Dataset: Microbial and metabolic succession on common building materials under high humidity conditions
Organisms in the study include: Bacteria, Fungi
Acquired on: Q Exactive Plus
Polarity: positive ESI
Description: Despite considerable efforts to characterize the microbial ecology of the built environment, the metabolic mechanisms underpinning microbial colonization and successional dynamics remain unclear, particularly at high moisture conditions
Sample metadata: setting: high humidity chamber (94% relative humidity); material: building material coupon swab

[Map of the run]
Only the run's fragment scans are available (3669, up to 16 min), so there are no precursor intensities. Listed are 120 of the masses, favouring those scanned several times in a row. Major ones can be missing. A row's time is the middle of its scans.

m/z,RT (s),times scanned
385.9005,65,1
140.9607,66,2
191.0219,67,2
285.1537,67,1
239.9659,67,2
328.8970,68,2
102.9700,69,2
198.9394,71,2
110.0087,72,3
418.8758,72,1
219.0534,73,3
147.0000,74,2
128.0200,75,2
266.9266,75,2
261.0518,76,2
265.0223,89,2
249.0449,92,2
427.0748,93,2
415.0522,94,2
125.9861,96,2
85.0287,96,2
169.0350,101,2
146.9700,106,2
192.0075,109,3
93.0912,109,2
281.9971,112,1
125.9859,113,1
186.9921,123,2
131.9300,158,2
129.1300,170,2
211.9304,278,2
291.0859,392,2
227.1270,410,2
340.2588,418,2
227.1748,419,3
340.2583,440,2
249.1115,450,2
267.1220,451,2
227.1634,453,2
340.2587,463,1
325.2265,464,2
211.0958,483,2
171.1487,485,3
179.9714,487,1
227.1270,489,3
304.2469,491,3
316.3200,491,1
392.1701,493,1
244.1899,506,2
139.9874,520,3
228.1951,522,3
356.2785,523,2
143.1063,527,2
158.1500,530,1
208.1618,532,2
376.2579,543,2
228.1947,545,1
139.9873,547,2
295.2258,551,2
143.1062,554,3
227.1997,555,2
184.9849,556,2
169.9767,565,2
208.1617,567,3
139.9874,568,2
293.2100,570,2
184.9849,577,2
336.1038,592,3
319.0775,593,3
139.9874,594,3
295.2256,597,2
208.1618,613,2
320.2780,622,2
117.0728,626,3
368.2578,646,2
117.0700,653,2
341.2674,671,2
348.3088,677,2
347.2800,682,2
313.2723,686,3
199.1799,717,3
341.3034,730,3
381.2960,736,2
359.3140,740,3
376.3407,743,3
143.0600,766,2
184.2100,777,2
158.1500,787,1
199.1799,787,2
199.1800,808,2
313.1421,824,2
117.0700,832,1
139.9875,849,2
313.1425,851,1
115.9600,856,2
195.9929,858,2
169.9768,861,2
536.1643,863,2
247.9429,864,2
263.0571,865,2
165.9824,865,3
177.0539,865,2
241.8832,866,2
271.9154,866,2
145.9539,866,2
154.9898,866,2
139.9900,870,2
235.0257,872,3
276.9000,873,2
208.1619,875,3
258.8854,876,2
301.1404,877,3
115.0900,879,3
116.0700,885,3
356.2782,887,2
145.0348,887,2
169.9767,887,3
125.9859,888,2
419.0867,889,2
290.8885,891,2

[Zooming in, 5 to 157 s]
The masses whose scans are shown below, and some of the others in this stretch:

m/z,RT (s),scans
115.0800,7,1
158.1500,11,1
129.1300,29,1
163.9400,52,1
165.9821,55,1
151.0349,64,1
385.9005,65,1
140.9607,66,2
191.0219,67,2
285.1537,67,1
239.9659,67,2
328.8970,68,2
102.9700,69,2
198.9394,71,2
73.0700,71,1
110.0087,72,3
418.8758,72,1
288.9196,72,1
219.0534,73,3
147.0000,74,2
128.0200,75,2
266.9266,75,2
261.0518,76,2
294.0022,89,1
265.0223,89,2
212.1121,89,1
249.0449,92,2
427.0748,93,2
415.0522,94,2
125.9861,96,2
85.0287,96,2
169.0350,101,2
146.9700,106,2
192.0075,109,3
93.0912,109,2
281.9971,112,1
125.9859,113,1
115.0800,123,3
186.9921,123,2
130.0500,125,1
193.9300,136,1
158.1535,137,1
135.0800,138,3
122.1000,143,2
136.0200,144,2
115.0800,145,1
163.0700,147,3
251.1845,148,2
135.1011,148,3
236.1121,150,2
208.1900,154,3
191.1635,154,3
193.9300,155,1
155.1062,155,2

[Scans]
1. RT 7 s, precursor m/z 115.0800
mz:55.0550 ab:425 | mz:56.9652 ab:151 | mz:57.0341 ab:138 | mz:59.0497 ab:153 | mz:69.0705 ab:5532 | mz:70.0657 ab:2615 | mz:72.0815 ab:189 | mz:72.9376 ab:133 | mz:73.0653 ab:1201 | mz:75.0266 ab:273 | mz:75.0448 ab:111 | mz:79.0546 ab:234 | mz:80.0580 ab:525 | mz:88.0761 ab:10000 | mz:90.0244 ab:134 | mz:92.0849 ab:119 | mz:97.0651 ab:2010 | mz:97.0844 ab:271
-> Unknown.

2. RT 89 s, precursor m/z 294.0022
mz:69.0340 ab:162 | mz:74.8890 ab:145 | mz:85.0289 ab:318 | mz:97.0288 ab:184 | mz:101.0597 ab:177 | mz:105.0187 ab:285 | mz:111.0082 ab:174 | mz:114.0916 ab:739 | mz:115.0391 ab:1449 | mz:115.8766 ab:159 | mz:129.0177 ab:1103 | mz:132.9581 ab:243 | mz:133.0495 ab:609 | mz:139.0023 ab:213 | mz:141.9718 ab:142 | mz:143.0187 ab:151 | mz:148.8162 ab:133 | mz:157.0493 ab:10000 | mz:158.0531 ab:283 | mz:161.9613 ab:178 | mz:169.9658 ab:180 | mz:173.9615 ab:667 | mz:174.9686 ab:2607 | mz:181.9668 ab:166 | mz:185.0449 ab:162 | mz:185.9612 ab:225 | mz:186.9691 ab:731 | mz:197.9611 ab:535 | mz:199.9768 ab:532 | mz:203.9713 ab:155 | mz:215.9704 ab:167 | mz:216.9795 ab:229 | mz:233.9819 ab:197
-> Tentative formulas, best first: C7H8N3O8S+ 0.38. Fragments with one fitting formula: 115.0391 C5H7O3+.

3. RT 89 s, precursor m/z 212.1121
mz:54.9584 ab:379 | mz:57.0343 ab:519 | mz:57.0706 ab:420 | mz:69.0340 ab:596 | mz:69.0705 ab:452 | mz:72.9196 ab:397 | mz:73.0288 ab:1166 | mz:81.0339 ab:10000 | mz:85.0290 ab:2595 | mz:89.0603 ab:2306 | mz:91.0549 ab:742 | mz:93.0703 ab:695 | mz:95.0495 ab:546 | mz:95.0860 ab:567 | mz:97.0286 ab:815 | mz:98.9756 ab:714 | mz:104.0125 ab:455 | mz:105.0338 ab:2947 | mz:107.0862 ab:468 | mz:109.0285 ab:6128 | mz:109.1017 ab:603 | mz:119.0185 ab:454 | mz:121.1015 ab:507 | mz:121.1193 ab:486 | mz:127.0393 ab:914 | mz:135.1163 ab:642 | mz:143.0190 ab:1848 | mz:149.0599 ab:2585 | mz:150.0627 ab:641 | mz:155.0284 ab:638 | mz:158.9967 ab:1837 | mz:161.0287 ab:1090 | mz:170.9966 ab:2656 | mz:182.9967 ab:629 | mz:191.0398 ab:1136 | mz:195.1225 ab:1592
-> Likely formula C7H14O6 ([M+NH4]+, ion C7H18NO6+).
Ranked candidates for C7H14O6 [M+NH4]+:
- Quebrachitol, COC1C(O)C(O)C(O)C(O)C1O, p=0.14
- Methyl beta-galactoside, COC1OC(CO)C(O)C(O)C1O, p=0.05
- not listed, p=0.81
Assigned peaks:
- 57.0343 C3H5O+
- 57.0706 C4H9+ loss of C3H9NO6
- 69.0340 C4H5O+
- 69.0705 C5H9+
- 73.0288 C3H5O2+
- 81.0339 C5H5O+
- 85.0290 C4H5O2+
- 89.0603 C4H9O2+ loss of C3H9NO4
- 95.0495 C6H7O+
- 97.0286 C5H5O2+
- 105.0338 C7H5O+
- 109.0285 C6H5O2+
- 127.0393 C6H7O3+

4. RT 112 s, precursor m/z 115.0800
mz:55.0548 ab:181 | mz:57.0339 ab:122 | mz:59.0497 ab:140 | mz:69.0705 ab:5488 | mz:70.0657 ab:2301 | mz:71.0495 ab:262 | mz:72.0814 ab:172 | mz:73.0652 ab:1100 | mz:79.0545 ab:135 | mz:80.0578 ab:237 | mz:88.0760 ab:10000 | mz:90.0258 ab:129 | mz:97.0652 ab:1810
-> No confident match or formula.

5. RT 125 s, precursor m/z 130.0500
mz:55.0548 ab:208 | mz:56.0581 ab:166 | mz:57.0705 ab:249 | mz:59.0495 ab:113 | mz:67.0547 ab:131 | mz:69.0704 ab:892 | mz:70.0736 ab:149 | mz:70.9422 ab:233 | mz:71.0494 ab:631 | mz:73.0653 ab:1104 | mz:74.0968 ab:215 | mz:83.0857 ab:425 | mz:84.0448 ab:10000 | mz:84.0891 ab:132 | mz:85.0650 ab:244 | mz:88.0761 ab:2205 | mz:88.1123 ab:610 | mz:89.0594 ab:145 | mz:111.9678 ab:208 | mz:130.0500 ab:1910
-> Ion formula C5H8NO3+; adduct and structure open.
Assigned peaks:
- 71.0494 C4H7O+ loss of CHNO2
- 84.0448 C4H6NO+ loss of CH2O2
- 130.0500 precursor

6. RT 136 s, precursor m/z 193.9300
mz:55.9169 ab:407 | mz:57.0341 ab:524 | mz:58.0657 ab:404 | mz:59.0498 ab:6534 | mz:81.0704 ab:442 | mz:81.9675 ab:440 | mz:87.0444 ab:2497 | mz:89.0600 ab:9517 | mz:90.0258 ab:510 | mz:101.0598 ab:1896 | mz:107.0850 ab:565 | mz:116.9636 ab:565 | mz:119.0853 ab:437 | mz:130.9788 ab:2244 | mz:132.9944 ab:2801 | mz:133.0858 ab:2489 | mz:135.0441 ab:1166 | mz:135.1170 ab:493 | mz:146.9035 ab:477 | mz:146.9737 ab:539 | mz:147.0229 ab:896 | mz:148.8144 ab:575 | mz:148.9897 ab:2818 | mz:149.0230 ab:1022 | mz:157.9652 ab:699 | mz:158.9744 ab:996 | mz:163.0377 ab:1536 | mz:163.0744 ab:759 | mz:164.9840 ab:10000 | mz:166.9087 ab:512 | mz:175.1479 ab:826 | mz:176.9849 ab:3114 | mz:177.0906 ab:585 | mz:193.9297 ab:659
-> Reads as metal adduct ion.

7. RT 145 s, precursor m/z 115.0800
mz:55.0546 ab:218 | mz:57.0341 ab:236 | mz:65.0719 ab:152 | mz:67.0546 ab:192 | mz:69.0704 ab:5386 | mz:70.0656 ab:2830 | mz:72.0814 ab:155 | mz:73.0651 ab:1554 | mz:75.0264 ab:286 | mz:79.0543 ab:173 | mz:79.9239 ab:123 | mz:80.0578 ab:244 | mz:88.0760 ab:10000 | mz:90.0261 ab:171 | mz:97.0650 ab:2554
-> Unassigned.

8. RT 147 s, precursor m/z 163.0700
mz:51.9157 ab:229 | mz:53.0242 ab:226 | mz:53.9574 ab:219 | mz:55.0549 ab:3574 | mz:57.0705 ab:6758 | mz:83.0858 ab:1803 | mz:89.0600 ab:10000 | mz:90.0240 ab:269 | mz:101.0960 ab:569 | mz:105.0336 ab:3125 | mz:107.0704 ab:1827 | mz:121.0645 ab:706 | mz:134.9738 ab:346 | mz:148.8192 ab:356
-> Tentative formulas, best first: C5H11N2O4+ 0.41. Fragments with one fitting formula: 107.0704 C4H11O3+, 89.0600 C4H9O2+. Often a marker: 89.0600 (polyethylene glycol unit); isomers are possible.

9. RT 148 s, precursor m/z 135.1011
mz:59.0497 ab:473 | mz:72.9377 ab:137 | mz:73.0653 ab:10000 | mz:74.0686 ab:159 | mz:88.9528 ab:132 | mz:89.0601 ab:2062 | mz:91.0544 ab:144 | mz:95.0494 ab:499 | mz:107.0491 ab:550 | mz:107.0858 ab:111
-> Likely 2-(2-Ethoxyethoxy)ethanol, CCOCCOCCO (C6H14O3, [M+H]+). Class: Organooxygen compounds.
Ranked candidates for C6H14O3 [M+H]+:
- 2-(2-Ethoxyethoxy)ethanol, CCOCCOCCO, p=0.80
- not listed, p=0.20
Assigned peaks:
- 59.0497 C3H7O+ loss of C3H8O2
- 73.0653 C4H9O+ (*CCOCC)
- 89.0601 C4H9O2+ loss of C2H6O

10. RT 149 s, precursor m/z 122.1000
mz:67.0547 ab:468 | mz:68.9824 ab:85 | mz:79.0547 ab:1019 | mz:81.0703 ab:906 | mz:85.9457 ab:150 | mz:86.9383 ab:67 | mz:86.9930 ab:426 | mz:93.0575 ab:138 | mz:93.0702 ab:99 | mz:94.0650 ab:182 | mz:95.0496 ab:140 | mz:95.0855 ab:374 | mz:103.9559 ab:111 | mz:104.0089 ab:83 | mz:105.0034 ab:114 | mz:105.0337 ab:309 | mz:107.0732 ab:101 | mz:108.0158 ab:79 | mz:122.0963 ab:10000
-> Unknown.

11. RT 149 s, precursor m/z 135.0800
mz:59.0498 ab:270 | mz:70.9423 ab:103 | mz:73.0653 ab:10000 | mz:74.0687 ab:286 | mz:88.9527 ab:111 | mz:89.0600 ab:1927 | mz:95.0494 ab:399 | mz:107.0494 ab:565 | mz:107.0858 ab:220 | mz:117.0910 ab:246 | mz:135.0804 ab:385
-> Ion formula C9H11O+; adduct and structure open.

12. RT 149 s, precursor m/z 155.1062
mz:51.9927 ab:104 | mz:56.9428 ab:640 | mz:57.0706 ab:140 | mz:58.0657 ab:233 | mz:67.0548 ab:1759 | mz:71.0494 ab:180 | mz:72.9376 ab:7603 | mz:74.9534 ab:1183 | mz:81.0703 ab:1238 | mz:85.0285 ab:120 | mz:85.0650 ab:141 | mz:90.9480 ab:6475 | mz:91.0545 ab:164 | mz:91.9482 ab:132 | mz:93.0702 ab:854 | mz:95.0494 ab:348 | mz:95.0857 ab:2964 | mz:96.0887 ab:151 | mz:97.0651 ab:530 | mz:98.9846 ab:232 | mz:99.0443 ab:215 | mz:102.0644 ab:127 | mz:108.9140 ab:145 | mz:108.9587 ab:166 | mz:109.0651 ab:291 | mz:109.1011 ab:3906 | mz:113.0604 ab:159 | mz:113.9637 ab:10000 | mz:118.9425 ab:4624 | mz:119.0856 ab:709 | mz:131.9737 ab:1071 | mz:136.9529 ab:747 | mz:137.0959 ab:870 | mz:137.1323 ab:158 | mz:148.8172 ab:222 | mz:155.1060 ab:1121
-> Likely formula C9H14O2 ([M+H]+, ion C9H15O2+). Some main peaks are unassigned, so the spectrum may be mixed.

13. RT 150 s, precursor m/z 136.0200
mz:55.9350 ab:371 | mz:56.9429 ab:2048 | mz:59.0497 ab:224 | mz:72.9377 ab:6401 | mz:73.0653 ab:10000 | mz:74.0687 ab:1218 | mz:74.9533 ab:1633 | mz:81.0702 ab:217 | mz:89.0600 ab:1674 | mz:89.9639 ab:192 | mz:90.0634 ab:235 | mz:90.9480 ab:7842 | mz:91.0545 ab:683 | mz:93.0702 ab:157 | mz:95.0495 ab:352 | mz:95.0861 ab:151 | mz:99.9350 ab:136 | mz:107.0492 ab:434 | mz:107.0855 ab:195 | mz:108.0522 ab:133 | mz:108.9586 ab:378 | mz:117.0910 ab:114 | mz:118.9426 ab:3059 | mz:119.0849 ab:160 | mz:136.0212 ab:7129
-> Unassigned.

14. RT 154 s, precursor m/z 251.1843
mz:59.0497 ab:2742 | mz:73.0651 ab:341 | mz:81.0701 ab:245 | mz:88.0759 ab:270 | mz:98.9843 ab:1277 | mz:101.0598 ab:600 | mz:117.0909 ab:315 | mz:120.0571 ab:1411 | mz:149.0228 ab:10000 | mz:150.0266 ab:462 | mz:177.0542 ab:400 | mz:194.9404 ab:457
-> Ion formula probably C12H27O5+. This spectrum alone may not be enough to confirm it. Some main peaks are unassigned, so the spectrum may be mixed.

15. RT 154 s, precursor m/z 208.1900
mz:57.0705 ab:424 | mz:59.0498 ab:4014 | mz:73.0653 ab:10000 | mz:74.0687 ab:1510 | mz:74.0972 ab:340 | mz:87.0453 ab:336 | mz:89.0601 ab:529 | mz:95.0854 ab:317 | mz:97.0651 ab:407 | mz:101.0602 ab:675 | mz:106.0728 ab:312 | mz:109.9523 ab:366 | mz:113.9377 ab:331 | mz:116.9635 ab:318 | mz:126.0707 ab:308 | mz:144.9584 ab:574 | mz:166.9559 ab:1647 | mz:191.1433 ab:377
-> Likely formula C10H22O3 ([M+NH4]+, ion C10H26NO3+). Class: Organooxygen compounds.
Assigned peaks:
- 57.0705 C4H9+
- 59.0498 C3H7O+
- 73.0653 C4H9O+
- 89.0601 C4H9O2+
- 97.0651 C6H9O+
- 101.0602 C5H9O2+

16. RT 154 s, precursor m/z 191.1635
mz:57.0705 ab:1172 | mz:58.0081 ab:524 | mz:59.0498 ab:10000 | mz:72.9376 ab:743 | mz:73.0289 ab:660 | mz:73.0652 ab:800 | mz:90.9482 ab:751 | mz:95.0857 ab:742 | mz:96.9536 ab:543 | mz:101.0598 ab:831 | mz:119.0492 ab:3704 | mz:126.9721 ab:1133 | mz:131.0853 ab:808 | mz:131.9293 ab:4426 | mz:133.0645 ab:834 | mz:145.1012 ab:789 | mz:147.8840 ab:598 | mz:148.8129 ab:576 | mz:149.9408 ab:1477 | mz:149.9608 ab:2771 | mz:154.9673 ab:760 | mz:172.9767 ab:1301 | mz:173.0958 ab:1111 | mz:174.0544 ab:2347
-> Likely formula C10H22O3 ([M+H]+, ion C10H23O3+). Some main peaks are unassigned, so the spectrum may be mixed.

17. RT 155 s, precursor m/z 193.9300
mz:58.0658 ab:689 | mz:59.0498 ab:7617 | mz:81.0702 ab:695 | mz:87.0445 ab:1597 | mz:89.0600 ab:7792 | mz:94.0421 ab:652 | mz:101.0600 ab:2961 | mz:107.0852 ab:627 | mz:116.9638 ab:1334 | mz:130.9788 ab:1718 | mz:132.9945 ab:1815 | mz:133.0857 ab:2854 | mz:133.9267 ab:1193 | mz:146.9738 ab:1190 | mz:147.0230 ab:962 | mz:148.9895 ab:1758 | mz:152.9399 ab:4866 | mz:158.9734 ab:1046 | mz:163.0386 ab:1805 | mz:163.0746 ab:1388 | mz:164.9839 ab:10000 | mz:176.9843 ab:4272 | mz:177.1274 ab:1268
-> Reads as metal adduct ion.

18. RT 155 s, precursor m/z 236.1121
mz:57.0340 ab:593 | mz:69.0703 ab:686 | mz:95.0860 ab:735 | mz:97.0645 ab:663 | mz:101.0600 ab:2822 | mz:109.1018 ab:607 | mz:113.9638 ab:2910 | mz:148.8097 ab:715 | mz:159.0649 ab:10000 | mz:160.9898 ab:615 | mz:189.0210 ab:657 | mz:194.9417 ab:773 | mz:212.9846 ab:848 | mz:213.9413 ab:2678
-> [M+NH4]+ of C9H14O6; a weak lead is triacetin, CC(=O)OCC(COC(C)=O)OC(C)=O or something close to it.
Ranked candidates for C9H14O6 [M+NH4]+:
- triacetin, CC(=O)OCC(COC(C)=O)OC(C)=O, p=0.39
- not listed, p=0.61
Assigned peaks:
- 57.0340 C3H5O+ loss of C6H13NO5
- 69.0703 C5H9+ loss of C4H9NO6
- 95.0860 C7H11+ loss of C2H7NO6
- 97.0645 C6H9O+ loss of C3H9NO5
- 101.0600 C5H9O2+ loss of C4H9NO4
- 109.1018 C8H13+ loss of CH5NO6
- 159.0649 C7H11O4+ loss of C2H7NO2

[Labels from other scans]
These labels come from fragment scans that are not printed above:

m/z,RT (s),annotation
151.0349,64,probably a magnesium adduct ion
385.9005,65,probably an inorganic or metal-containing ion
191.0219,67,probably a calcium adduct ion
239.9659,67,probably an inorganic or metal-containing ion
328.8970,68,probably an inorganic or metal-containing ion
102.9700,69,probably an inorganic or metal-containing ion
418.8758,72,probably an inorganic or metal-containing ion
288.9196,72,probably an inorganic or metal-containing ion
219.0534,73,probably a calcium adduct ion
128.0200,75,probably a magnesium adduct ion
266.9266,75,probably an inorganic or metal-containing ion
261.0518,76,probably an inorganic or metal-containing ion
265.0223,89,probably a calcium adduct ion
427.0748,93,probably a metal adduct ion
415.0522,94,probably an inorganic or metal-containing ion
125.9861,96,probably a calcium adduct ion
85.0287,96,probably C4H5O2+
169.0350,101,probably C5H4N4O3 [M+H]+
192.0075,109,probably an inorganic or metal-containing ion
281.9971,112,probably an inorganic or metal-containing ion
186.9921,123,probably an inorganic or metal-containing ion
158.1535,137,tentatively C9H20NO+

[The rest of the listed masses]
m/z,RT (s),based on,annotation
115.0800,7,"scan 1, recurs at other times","unlabelled (perhaps background, or a peak's tail)"
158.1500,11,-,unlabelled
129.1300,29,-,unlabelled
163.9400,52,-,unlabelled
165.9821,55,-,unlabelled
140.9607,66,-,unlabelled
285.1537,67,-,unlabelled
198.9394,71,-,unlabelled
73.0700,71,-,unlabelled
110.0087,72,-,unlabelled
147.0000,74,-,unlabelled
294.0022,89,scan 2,unlabelled
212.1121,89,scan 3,probably C7H14O6 [M+NH4]+
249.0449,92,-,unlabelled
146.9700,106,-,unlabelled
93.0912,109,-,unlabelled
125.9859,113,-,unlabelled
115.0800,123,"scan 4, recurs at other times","unlabelled (perhaps background, or a peak's tail)"
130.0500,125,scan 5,C5H8NO3+
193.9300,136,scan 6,probably a metal adduct ion
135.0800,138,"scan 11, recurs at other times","probably C9H11O+ (perhaps background, or a peak's tail)"
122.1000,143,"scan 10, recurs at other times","unlabelled (perhaps background, or a peak's tail)"
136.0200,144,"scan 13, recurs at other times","unlabelled (perhaps background, or a peak's tail)"
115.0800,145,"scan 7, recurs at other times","unlabelled (perhaps background, or a peak's tail)"
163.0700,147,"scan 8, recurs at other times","unlabelled (perhaps background, or a peak's tail)"
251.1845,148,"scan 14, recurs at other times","tentatively C12H27O5+ (the spectrum may be mixed) (perhaps background, or a peak's tail)"
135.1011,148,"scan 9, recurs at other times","likely 2-(2-Ethoxyethoxy)ethanol, C6H14O3 [M+H]+, usually a lab contaminant (perhaps background, or a peak's tail)"
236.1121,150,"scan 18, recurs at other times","tentatively triacetin or an isomer, C9H14O6 [M+NH4]+ (perhaps background, or a peak's tail)"
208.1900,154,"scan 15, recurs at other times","probably C10H22O3 [M+NH4]+ (perhaps background, or a peak's tail)"
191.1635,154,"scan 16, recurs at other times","probably C10H22O3 [M+H]+ (the spectrum may be mixed) (perhaps background, or a peak's tail)"
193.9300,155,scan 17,probably a metal adduct ion
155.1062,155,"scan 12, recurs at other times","probably C9H14O2 [M+H]+ (the spectrum may be mixed) (perhaps background, or a peak's tail)"